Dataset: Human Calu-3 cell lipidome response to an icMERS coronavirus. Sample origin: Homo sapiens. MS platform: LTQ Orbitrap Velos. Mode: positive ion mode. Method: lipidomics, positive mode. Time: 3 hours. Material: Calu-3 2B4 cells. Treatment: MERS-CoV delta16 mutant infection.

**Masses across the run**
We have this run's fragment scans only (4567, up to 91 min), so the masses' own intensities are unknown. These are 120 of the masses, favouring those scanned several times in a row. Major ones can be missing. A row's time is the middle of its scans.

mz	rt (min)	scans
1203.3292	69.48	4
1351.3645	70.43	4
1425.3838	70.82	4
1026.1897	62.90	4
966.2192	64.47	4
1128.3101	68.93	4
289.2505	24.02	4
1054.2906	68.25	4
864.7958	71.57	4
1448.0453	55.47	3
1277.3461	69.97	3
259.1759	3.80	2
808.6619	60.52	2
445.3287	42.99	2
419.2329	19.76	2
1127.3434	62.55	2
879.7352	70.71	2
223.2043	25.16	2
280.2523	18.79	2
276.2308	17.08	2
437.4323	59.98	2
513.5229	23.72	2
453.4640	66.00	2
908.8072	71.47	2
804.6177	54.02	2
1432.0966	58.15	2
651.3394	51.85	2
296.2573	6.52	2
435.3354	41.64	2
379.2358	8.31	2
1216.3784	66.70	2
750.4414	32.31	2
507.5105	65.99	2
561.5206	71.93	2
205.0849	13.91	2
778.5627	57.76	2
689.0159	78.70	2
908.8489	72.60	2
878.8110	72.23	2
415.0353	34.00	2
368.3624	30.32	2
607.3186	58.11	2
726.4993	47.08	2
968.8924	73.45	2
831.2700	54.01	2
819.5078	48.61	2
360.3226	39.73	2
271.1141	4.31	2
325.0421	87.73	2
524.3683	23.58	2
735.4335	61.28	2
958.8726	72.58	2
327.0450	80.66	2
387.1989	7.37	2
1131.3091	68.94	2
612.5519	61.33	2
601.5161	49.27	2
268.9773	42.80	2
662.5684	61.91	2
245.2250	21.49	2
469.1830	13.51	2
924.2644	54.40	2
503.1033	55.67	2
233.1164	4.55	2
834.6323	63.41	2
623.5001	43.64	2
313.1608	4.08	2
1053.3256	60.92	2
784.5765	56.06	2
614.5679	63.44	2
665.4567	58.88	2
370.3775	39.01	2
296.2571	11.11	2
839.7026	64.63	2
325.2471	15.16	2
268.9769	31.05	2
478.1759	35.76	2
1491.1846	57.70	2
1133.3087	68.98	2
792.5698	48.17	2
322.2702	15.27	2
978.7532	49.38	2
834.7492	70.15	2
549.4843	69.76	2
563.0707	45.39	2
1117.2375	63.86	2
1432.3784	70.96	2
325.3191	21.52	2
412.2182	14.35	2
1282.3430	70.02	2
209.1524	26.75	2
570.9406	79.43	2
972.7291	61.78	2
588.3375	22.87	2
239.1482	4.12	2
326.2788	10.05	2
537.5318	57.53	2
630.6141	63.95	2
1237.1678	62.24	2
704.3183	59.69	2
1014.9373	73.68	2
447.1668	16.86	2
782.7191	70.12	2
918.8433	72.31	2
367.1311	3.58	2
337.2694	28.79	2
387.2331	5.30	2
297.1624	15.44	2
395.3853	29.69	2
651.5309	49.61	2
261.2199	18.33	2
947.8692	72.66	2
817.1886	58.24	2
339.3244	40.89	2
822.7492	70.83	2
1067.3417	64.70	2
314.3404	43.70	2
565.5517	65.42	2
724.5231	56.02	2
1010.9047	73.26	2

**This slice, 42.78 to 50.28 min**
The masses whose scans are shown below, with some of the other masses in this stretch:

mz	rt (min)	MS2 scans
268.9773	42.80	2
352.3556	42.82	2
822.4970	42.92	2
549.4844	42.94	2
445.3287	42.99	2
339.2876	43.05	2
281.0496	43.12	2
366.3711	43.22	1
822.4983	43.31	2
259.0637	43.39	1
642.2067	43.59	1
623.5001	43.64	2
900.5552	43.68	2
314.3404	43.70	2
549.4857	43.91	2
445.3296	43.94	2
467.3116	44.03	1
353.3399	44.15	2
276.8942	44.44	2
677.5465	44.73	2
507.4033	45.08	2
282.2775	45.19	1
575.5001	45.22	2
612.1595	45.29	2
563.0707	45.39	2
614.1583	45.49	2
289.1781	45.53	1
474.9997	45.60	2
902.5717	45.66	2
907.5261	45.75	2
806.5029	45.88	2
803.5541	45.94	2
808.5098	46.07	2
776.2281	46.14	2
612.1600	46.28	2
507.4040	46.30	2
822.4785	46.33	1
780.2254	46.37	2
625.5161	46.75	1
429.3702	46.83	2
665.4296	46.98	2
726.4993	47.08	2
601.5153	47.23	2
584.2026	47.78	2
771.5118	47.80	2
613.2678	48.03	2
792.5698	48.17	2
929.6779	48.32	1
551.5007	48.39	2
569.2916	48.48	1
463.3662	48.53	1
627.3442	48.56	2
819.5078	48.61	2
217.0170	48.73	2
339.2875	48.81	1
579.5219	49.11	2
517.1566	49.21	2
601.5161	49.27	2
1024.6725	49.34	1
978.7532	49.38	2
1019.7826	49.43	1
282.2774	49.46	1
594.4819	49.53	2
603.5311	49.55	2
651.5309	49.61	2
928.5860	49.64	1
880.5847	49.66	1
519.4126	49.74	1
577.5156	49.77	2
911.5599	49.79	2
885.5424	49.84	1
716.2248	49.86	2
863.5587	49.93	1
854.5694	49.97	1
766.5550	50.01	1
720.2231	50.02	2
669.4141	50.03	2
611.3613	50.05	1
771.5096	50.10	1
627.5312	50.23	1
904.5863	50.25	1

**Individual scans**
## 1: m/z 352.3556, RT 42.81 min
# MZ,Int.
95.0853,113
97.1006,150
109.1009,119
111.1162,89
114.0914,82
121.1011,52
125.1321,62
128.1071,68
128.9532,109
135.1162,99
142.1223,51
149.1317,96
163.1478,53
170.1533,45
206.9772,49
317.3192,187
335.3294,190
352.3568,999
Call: C23H46NO+; most likely C23H45NO as [M+H]+. No structure assigned. (p = 0.94).
Fragment ions:
m/z 95.0853 C7H11+
m/z 97.1006 C7H13+
m/z 109.1009 C8H13+
m/z 111.1162 C8H15+
m/z 114.0914 C6H12NO+
m/z 121.1011 C9H13+
m/z 125.1321 C9H17+
m/z 128.1071 C7H14NO+
m/z 135.1162 C10H15+
m/z 142.1223 C8H16NO+
m/z 149.1317 C11H17+
m/z 163.1478 C12H19+
m/z 170.1533 C10H20NO+ loss of C13H26
m/z 317.3192 C23H41+ loss of H2O + NH3
m/z 335.3294 C23H43O+ loss of NH3
m/z 352.3568 C23H46NO+ precursor

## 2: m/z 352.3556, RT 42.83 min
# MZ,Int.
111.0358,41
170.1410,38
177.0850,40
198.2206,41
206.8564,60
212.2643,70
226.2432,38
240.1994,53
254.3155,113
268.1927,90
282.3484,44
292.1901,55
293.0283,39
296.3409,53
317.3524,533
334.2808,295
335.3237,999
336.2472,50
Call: The ion is C23H46NO+. A better scan would help confirm this. Some main peaks are unassigned, so the spectrum may be mixed.

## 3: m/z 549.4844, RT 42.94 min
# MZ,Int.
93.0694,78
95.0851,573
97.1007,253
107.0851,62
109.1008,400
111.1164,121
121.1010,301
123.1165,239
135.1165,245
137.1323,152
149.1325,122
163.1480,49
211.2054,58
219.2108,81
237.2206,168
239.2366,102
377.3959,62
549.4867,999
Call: The ion is C35H65O4+. (p = 0.99).
Fragment ions:
m/z 93.0694 C7H9+
m/z 95.0851 C7H11+
m/z 97.1007 C7H13+
m/z 107.0851 C8H11+
m/z 109.1008 C8H13+
m/z 111.1164 C8H15+
m/z 121.1010 C9H13+
m/z 123.1165 C9H15+
m/z 135.1165 C10H15+
m/z 137.1323 C10H17+
m/z 149.1325 C11H17+
m/z 163.1480 C12H19+
m/z 211.2054 C14H27O+
m/z 219.2108 C16H27+
m/z 237.2206 C16H29O+
m/z 239.2366 C16H31O+
m/z 549.4867 C35H65O4+ precursor

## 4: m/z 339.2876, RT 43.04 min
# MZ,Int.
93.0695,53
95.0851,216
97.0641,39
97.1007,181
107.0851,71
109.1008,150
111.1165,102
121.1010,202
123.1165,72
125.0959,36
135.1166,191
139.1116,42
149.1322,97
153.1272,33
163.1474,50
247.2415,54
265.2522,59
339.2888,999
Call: The ion is C21H39O3+. (p = 1.00).
Fragment ions:
m/z 93.0695 C7H9+
m/z 95.0851 C7H11+
m/z 97.0641 C6H9O+
m/z 97.1007 C7H13+
m/z 107.0851 C8H11+
m/z 109.1008 C8H13+
m/z 111.1165 C8H15+
m/z 121.1010 C9H13+
m/z 123.1165 C9H15+
m/z 125.0959 C8H13O+
m/z 135.1166 C10H15+
m/z 139.1116 C9H15O+
m/z 149.1322 C11H17+ loss of C10H22O3
m/z 153.1272 C10H17O+ loss of C11H22O2
m/z 163.1474 C12H19+ loss of C9H20O3
m/z 247.2415 C18H31+ loss of C3H8O3
m/z 265.2522 C18H33O+ loss of C3H6O2
m/z 339.2888 C21H39O3+ precursor

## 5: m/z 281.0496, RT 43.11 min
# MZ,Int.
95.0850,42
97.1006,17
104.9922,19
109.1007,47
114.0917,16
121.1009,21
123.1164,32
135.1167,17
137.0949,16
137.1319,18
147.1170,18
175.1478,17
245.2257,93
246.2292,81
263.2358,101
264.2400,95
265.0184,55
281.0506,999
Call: Formula: undetermined. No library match.

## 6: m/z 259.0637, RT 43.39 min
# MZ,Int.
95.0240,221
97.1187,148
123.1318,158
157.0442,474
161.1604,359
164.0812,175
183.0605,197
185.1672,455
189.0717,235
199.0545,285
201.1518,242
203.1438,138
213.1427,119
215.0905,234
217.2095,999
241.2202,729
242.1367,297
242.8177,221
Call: Fragments with one fitting formula: 95.0240 C4H3N2O+. Formula: undetermined. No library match.

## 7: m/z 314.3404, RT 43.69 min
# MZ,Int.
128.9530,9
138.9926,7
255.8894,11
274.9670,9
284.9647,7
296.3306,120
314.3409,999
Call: The ion is C20H44NO+. (p = 0.95).
Fragment ions:
m/z 296.3306 C20H42N+ loss of H2O
m/z 314.3409 C20H44NO+ precursor
Chance of each structure for C20H43NO [M+H]+:
Paecilaminol, CCC(C)CC(C)CCCCCCCCCCC(O)C(C)N 0.11
not listed 0.89

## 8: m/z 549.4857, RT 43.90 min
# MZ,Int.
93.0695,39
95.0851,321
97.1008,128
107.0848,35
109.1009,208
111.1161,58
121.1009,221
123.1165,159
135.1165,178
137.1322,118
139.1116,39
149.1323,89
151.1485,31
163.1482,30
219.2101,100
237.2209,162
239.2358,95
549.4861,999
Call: C35H65O4+; most likely C35H66O5 as [M+H-H2O]+. No structure assigned. (p = 0.91).
Fragment ions:
m/z 93.0695 C7H9+
m/z 95.0851 C7H11+
m/z 97.1008 C7H13+
m/z 107.0848 C8H11+
m/z 109.1009 C8H13+
m/z 111.1161 C8H15+
m/z 121.1009 C9H13+
m/z 123.1165 C9H15+
m/z 135.1165 C10H15+
m/z 137.1322 C10H17+
m/z 139.1116 C9H15O+
m/z 149.1323 C11H17+
m/z 151.1485 C11H19+
m/z 163.1482 C12H19+
m/z 219.2101 C16H27+
m/z 237.2209 C16H29O+
m/z 239.2358 C16H31O+
m/z 549.4861 C35H65O4+ precursor

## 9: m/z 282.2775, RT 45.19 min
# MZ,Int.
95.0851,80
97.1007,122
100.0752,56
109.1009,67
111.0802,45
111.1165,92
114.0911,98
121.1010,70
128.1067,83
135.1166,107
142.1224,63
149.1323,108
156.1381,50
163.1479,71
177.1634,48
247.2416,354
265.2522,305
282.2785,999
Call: FA 18:1 amide, C18H35NO, [M+H]+ (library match). Double-bond position and branching are not determined.
Fragment ions:
m/z 95.0851 C7H11+ loss of C11H25NO
m/z 97.1007 C7H13+ loss of C11H23NO
m/z 100.0752 C5H10NO+ loss of C13H26
m/z 109.1009 C8H13+ loss of C10H23NO
m/z 111.0802 C7H11O+ loss of C11H25N
m/z 111.1165 C8H15+ loss of C10H21NO
m/z 114.0911 C6H12NO+ loss of C12H24
m/z 121.1010 C9H13+
m/z 128.1067 C7H14NO+ loss of C11H22
m/z 135.1166 C10H15+
m/z 142.1224 C8H16NO+ loss of C10H20
m/z 149.1323 C11H17+
m/z 156.1381 C9H18NO+ loss of C9H18
m/z 247.2416 C18H31+ loss of H2O + NH3
m/z 265.2522 C18H33O+ loss of NH3
m/z 282.2785 C18H36NO+ precursor

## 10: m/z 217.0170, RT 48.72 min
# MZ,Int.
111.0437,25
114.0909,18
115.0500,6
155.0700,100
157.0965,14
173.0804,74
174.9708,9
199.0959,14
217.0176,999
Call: Fragments with one fitting formula: 111.0437 C6H7O2+. Formula: undetermined. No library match.

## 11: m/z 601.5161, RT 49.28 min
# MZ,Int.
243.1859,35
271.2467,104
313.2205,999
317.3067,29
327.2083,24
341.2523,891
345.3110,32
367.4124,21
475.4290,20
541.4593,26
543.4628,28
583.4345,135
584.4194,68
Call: Best ion formula, uncertain: C39H69O4+. Some main peaks are unassigned, so the spectrum may be mixed.

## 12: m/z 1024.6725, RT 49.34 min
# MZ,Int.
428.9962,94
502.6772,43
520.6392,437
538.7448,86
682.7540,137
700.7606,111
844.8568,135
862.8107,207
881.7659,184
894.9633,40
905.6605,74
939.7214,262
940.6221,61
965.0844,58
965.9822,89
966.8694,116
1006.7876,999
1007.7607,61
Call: Best ion formula, uncertain: C52H98NO18+. A better scan would help confirm this. Some main peaks are unassigned, so the spectrum may be mixed.

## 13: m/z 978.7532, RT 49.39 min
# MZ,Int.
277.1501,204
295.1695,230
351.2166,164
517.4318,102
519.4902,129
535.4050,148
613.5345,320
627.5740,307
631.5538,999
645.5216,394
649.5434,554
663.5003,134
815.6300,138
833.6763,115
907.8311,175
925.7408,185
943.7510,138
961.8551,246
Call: Best ion formula, uncertain: C57H104NO11+. A better scan would help confirm this.

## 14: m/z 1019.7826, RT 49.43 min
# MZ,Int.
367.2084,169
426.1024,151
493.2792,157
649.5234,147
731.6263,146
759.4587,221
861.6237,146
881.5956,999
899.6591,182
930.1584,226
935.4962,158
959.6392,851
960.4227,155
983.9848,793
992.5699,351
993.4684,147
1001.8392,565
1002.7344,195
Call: Best ion formula, uncertain: C59H107N2O11+. Another ion of the same compound would help confirm this. Some main peaks are unassigned, so the spectrum may be mixed.

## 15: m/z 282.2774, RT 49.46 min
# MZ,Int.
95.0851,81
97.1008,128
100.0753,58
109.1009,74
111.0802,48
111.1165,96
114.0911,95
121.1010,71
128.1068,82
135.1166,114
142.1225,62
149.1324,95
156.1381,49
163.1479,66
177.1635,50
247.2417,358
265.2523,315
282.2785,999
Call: Tentatively the lipid FA 18:1 amide (C18H35NO, [M+H]+). (p = 0.61).
Fragment ions:
m/z 95.0851 C7H11+ loss of C11H25NO
m/z 97.1008 C7H13+ loss of C11H23NO
m/z 100.0753 C5H10NO+ loss of C13H26
m/z 109.1009 C8H13+ loss of C10H23NO
m/z 111.0802 C7H11O+ loss of C11H25N
m/z 111.1165 C8H15+ loss of C10H21NO
m/z 114.0911 C6H12NO+ loss of C12H24
m/z 121.1010 C9H13+
m/z 128.1068 C7H14NO+ loss of C11H22
m/z 135.1166 C10H15+
m/z 142.1225 C8H16NO+ loss of C10H20
m/z 149.1324 C11H17+
m/z 156.1381 C9H18NO+ loss of C9H18
m/z 247.2417 C18H31+ loss of H2O + NH3
m/z 265.2523 C18H33O+ loss of NH3
m/z 282.2785 C18H36NO+ precursor

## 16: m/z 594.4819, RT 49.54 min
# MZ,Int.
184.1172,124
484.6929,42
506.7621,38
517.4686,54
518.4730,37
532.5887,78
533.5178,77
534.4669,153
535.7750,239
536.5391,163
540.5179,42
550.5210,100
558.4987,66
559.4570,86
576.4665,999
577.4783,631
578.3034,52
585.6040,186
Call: The ion is C32H69NO6P+. A better scan would help confirm this.

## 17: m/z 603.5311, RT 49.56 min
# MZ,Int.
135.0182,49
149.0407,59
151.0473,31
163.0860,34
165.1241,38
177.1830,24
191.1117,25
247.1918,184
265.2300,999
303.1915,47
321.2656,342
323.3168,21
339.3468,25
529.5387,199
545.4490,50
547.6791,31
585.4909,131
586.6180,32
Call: Best ion formula, uncertain: C39H71O4+.

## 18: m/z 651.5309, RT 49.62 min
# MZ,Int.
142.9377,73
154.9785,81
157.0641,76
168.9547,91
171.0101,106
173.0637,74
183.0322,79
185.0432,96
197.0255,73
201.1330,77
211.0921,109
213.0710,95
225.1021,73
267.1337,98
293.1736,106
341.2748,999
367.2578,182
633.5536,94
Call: The ion is C43H71O4+. A better scan would help confirm this. Some main peaks are unassigned, so the spectrum may be mixed.

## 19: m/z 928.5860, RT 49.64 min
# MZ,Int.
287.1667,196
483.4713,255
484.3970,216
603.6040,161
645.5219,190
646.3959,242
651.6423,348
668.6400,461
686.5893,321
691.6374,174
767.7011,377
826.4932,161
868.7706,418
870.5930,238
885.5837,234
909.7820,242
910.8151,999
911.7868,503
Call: Best ion formula, uncertain: C49H87NO13P+.

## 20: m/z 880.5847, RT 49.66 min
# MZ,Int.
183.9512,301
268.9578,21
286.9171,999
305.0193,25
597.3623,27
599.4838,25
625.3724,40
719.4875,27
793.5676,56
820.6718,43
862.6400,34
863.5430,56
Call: Best ion formula, uncertain: C45H87NO13P+. Another ion of the same compound would help confirm this. Some main peaks are unassigned, so the spectrum may be mixed.

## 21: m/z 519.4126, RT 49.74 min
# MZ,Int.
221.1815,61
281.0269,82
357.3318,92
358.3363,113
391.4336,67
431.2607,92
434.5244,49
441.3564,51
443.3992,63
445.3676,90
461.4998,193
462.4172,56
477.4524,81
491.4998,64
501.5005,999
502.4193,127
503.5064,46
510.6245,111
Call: Best ion formula, uncertain: C31H55N2O4+. A better scan would help confirm this.

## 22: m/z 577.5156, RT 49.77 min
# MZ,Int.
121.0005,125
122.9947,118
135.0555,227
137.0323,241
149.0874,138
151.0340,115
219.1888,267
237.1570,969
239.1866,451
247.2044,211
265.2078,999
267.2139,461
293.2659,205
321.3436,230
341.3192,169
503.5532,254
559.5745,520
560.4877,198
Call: Best ion formula, uncertain: C37H69O4+. A better scan would help confirm this.

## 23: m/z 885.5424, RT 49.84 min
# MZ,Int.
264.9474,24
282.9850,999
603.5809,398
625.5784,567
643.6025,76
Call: C45H83NaO13P+; most likely C45H83O13P as [M+Na]+. No structure assigned. A better scan would help confirm this. (p = 0.86).
Fragment ions:
m/z 643.6025 C43H79O3+

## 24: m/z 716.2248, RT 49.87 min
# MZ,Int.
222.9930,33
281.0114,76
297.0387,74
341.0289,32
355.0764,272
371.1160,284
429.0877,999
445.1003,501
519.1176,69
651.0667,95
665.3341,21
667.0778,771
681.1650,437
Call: Likely siloxane background ion. A better scan would help confirm this. (p = 0.93)

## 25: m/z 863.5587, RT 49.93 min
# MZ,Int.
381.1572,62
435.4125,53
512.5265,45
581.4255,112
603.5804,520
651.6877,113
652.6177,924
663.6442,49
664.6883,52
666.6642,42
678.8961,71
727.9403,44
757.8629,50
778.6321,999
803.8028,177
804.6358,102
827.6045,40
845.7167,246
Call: The ion is C45H84O13P+. Another ion of the same compound would help confirm this. Some main peaks are unassigned, so the spectrum may be mixed.

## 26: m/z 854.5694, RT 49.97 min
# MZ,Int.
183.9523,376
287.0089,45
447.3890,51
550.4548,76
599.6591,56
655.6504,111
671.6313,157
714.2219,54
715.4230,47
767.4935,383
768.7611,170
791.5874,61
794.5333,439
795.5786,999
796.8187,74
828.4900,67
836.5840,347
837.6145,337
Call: Best ion formula, uncertain: C43H85NO13P+. Another ion of the same compound would help confirm this.

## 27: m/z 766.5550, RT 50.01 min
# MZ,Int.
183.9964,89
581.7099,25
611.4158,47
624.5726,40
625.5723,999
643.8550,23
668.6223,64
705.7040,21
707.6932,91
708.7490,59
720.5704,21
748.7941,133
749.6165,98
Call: Best ion formula, uncertain: C40H81NO10P+.

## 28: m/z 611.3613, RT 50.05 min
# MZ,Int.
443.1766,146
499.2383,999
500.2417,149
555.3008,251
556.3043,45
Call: Best ion formula, uncertain: C40H52O3P+. (p = 0.66).
Fragment ions:
m/z 443.1766 C28H28O3P+ loss of C12H24
m/z 499.2383 C32H36O3P+ loss of C8H16
m/z 555.3008 C36H44O3P+ loss of C4H8
Chance of each structure for C40H51O3P [M+H]+:
CC(C)(C)c1ccc(OP(Oc2ccc(-c3ccccc3)cc2)Oc2ccc(C(C)(C)C)cc2C(C)(C)C)c(C(C)(C)C)c1 (in silico) 0.10
not listed 0.90

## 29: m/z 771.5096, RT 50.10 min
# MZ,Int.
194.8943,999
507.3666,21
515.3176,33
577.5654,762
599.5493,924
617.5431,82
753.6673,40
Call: Best ion formula, uncertain: C40H77NaO10P+. Another ion of the same compound would help confirm this. Some main peaks are unassigned, so the spectrum may be mixed.

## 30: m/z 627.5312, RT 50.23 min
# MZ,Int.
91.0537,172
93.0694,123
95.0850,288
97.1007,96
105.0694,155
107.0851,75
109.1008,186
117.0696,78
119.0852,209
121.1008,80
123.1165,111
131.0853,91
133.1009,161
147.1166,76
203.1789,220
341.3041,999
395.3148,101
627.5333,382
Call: Best ion formula, uncertain: C41H71O4+.
Fragment ions:
m/z 91.0537 C7H7+
m/z 93.0694 C7H9+
m/z 95.0850 C7H11+
m/z 97.1007 C7H13+
m/z 105.0694 C8H9+
m/z 107.0851 C8H11+
m/z 109.1008 C8H13+
m/z 117.0696 C9H9+
m/z 119.0852 C9H11+
m/z 121.1008 C9H13+
m/z 123.1165 C9H15+
m/z 131.0853 C10H11+
m/z 133.1009 C10H13+
m/z 147.1166 C11H15+
m/z 203.1789 C15H23+
m/z 341.3041 C21H41O3+
m/z 395.3148 C24H43O4+
m/z 627.5333 C41H71O4+ precursor

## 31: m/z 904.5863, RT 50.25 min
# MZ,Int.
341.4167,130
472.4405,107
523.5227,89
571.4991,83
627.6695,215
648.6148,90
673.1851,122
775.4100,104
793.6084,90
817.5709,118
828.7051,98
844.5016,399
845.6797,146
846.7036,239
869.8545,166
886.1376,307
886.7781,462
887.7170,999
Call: Best ion formula, uncertain: C47H87NO13P+. Some main peaks are unassigned, so the spectrum may be mixed.

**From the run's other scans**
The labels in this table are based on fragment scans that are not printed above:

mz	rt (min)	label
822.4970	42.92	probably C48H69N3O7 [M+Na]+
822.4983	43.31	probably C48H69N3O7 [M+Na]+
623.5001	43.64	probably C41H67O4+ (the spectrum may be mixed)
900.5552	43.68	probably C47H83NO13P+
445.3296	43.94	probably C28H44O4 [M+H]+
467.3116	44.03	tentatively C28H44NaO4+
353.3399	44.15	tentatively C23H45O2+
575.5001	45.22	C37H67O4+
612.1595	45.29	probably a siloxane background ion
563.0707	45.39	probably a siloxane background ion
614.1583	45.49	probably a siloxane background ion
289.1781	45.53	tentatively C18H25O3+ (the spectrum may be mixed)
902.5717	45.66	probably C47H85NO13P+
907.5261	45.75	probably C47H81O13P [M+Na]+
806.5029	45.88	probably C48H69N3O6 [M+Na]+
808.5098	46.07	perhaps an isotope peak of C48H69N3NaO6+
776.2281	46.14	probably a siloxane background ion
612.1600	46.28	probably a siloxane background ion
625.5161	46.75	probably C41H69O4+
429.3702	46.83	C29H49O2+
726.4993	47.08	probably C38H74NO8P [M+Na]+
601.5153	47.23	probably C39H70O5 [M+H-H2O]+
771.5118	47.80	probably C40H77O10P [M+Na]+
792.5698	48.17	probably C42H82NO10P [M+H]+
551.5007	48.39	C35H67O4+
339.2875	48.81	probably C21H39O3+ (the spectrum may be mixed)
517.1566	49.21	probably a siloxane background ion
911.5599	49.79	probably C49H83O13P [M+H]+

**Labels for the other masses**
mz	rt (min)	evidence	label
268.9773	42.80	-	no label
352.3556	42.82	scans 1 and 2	probably C23H45NO [M+H]+
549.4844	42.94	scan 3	C35H65O4+
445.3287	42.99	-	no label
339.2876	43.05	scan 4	C21H39O3+
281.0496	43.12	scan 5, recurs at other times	no label (perhaps background, or a peak's tail)
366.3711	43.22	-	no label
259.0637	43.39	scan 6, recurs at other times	no label (perhaps background, or a peak's tail)
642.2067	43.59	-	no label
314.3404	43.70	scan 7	C20H44NO+
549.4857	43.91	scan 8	probably C35H66O5 [M+H-H2O]+
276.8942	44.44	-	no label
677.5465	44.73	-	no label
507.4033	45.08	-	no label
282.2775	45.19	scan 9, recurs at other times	putatively FA 18:1 amide, C18H35NO [M+H]+, usually a lab contaminant (perhaps background, or a peak's tail)
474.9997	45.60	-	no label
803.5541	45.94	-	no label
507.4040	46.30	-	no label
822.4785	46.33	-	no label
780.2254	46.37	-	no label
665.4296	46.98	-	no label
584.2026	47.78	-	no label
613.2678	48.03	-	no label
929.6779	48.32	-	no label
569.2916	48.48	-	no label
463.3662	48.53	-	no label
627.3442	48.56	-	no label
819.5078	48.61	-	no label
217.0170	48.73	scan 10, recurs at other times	no label (perhaps background, or a peak's tail)
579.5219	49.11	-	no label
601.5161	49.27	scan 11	tentatively C39H69O4+ (the spectrum may be mixed)
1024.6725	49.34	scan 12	tentatively C52H98NO18+ (the spectrum may be mixed)
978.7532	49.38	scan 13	tentatively C57H104NO11+
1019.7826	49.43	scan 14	tentatively C59H107N2O11+ (the spectrum may be mixed)
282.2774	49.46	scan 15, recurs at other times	tentatively FA 18:1 amide, C18H35NO [M+H]+, usually a lab contaminant (perhaps background, or a peak's tail)
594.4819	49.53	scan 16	probably C32H69NO6P+
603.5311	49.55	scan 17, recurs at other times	tentatively C39H71O4+ (perhaps background, or a peak's tail)
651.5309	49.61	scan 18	probably C43H71O4+ (the spectrum may be mixed)
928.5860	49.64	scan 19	tentatively C49H87NO13P+
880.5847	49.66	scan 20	tentatively C45H87NO13P+ (the spectrum may be mixed)
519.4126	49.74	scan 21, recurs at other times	tentatively C31H55N2O4+ (perhaps background, or a peak's tail)
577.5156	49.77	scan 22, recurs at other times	tentatively C37H69O4+ (perhaps background, or a peak's tail)
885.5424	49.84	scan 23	probably C45H83O13P [M+Na]+
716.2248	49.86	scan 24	probably a siloxane background ion
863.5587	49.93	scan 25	probably C45H84O13P+ (the spectrum may be mixed)
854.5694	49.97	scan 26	tentatively C43H85NO13P+
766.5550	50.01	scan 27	tentatively C40H81NO10P+
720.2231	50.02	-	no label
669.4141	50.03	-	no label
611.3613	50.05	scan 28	tentatively C40H52O3P+
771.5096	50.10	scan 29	tentatively C40H77NaO10P+ (the spectrum may be mixed)
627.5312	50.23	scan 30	tentatively C41H71O4+
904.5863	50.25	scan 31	tentatively C47H87NO13P+ (the spectrum may be mixed)